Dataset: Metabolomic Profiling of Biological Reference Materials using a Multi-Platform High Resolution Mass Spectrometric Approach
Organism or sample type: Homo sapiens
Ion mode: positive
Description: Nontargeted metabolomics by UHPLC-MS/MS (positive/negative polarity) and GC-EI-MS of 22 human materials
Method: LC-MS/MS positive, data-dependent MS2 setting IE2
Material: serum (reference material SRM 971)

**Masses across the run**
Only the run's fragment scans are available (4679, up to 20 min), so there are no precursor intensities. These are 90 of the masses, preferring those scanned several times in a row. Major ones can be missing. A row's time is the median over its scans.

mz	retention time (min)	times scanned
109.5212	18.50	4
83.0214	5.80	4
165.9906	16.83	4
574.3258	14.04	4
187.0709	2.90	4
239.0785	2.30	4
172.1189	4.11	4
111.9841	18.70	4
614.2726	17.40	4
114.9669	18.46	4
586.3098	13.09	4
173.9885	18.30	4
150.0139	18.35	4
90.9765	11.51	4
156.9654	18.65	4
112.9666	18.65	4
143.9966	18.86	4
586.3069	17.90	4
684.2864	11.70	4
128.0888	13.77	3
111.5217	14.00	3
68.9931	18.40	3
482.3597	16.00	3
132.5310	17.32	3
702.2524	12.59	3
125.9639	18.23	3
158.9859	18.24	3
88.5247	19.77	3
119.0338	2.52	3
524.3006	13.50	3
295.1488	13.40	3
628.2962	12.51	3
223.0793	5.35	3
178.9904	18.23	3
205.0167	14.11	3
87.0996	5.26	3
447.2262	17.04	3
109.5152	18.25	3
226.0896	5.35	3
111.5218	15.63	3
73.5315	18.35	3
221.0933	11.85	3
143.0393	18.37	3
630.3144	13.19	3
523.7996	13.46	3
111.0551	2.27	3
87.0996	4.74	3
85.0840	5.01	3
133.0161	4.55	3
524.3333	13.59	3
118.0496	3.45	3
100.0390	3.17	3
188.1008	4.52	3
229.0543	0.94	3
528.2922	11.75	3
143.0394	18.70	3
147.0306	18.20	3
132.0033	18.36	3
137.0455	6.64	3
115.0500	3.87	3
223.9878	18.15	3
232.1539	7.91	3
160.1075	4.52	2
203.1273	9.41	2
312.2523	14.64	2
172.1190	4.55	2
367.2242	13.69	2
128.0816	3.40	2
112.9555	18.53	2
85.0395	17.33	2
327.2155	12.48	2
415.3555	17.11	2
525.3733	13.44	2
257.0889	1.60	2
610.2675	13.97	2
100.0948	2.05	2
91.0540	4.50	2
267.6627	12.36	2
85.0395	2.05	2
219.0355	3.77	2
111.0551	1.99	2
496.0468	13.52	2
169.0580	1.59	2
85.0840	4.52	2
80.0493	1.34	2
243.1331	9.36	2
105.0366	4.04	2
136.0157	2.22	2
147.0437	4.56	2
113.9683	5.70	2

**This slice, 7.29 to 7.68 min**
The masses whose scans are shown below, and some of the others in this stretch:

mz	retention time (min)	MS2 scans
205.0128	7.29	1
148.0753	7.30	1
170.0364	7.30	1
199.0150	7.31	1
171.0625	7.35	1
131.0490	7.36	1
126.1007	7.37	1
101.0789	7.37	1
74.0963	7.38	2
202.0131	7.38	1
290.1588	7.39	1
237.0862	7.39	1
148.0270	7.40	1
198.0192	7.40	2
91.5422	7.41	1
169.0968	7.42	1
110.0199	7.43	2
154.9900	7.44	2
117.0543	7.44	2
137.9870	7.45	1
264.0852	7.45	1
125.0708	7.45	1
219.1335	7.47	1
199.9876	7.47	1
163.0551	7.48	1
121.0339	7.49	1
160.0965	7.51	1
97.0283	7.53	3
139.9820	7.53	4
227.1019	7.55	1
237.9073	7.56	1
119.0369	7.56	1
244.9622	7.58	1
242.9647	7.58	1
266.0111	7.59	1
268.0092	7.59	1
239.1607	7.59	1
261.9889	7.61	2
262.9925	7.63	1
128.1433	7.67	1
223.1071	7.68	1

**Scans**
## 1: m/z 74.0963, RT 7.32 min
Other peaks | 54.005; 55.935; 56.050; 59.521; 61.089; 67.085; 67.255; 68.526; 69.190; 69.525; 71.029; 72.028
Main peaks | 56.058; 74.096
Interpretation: Ion formula probably C4H12N+.

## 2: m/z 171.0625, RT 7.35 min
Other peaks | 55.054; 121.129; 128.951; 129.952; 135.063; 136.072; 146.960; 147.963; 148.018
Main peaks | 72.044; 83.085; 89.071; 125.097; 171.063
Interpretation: Ion formula probably C6H12NaO4+. This spectrum alone may not be enough to confirm it.

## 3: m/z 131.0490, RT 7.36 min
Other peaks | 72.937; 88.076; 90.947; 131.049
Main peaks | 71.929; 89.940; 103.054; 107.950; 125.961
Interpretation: Composition C9H7O+; not identified further. (p = 0.98)

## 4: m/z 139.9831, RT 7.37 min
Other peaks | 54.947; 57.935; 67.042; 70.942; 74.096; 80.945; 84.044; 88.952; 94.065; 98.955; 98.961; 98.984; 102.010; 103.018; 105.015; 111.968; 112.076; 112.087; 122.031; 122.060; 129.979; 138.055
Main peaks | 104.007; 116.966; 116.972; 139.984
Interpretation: Precursor loses HCl to 104.007. Formula: undetermined. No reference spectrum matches.

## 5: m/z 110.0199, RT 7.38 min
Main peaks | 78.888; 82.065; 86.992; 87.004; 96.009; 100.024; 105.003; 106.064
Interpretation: Likely inorganic or metal-containing ion. This scan alone may not settle the call. (p = 0.90)

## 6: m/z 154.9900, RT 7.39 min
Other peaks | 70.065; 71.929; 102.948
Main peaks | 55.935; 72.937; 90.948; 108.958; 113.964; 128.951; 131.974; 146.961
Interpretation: Likely inorganic or metal-containing ion. (p = 0.80)

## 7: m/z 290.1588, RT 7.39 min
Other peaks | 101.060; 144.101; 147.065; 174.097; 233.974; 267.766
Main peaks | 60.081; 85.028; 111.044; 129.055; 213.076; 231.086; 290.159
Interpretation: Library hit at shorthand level: CAR 6:1;O2 | C13H23NO6 | [M+H]+. (acylcarnitine)

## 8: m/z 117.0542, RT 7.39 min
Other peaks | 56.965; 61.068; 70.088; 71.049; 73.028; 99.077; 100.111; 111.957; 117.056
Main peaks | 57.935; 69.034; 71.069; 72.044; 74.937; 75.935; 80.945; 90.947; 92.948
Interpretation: C5H9O3+; most likely C5H8O3 as [M+H]+. No structure assigned.

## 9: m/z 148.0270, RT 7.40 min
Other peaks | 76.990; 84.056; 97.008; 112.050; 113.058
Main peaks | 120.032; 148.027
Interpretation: Precursor loses CO to 120.032. C4H7ClN3O+; most likely C4H6ClN3O as [M+H]+. No structure assigned. (p = 0.81).
Ranked candidates for C4H6ClN3O [M+H]+: 2-chloroimino-1-methylimidazolidin-4-one, CN1CC(=O)NC1=NCl, p=0.21; 3-chloro-2-imino-1-methylimidazolidin-4-one, CN1CC(=O)N(Cl)C1=N, p=0.07; CN1CC(=O)NN=C1Cl (in silico), p=0.07; not listed, p=0.65

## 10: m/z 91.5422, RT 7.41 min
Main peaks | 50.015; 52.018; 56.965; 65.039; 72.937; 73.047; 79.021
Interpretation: Formula: undetermined. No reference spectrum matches.

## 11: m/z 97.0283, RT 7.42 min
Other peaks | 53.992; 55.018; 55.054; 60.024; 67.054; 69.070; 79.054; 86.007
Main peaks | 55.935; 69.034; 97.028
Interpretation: Precursor loses CO to 69.034. Peaks explained: 69.034 C4H5O+, 55.018 C3H3O+. Ion formula probably C5H5O2+.

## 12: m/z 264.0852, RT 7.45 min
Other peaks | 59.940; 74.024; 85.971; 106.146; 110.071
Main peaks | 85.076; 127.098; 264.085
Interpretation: Low-mass fragments fit 127.098 C5H11N4+, 110.071 C5H8N3+, 85.076 C4H9N2+, 74.024 C2H4NO2+. Formula: undetermined. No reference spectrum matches.

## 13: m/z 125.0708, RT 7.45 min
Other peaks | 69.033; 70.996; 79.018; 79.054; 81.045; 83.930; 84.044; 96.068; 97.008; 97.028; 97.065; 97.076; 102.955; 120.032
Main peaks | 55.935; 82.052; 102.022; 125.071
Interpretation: Assigned ions: 97.076 C5H9N2+, 81.045 C4H5N2+, 79.018 C5H3O+, 69.033 C4H5O+. Composition C6H9N2O+; not identified further. (p = 0.95)

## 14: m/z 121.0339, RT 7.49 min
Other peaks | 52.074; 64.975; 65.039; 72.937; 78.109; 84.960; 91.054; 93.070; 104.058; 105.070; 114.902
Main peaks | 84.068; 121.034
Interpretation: Formula: undetermined. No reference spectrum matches.

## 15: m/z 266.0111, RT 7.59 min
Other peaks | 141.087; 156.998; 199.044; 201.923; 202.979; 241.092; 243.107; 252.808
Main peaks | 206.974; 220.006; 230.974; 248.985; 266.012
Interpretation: Formula only (level 4): C11H7NO5S, [M+H]+.

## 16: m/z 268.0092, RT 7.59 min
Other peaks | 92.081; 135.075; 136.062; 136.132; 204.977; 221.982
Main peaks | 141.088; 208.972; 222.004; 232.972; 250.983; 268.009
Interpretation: Ion C11H10NO3S2+; neutral C11H9NO3S2, RDBE 8; structure open.

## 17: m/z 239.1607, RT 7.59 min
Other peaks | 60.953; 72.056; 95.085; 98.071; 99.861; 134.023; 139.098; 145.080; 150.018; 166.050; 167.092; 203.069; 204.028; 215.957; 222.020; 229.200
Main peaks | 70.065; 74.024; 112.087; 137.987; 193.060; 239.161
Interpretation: Low-mass fragments fit 112.087 C5H10N3+, 72.056 C2H6N3+. Formula: undetermined. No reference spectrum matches.

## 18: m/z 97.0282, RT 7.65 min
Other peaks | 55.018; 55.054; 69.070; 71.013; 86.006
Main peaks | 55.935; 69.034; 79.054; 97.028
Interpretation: Precursor loses CO to 69.034. Peaks explained: 71.013 C3H3O2+, 69.034 C4H5O+, 55.018 C3H3O+. Ion formula probably C5H5O2+.

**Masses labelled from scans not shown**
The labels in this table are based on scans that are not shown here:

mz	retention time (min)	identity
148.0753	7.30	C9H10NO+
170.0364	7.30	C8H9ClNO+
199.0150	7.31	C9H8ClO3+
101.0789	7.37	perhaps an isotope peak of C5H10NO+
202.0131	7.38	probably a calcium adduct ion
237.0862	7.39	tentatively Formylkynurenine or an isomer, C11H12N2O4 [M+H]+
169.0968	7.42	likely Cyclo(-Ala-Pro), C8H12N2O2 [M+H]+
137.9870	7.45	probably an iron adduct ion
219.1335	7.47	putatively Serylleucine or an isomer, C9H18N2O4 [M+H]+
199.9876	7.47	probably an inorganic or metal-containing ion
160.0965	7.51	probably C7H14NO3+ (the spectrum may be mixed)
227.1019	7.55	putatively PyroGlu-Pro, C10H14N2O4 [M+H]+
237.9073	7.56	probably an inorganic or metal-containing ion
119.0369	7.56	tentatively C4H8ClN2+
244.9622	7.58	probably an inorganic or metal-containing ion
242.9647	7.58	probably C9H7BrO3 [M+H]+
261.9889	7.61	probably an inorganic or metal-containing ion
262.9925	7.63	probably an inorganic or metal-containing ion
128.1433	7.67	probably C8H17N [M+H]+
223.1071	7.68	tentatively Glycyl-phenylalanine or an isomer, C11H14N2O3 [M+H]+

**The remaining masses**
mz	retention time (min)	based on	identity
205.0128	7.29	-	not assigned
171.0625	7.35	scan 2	tentatively C6H12NaO4+
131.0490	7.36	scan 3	C9H7O+
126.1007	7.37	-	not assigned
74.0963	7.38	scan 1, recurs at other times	tentatively C4H12N+ (perhaps background, or a peak's tail)
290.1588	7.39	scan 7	putatively CAR 6:1;O2, C13H23NO6 [M+H]+
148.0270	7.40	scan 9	probably C4H6ClN3O [M+H]+
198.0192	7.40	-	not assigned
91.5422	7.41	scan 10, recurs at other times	not assigned (perhaps background, or a peak's tail)
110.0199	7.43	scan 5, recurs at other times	probably an inorganic or metal-containing ion (perhaps background, or a peak's tail)
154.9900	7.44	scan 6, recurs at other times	probably an inorganic or metal-containing ion (perhaps background, or a peak's tail)
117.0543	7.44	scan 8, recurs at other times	probably C5H8O3 [M+H]+ (perhaps background, or a peak's tail)
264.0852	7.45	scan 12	not assigned
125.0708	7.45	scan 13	C6H9N2O+
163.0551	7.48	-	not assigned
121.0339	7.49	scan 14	not assigned
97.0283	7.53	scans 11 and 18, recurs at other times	tentatively C5H5O2+ (perhaps background, or a peak's tail)
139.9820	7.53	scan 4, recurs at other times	not assigned (perhaps background, or a peak's tail)
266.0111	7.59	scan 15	probably C11H7NO5S [M+H]+
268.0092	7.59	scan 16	C11H10NO3S2+
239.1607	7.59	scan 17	not assigned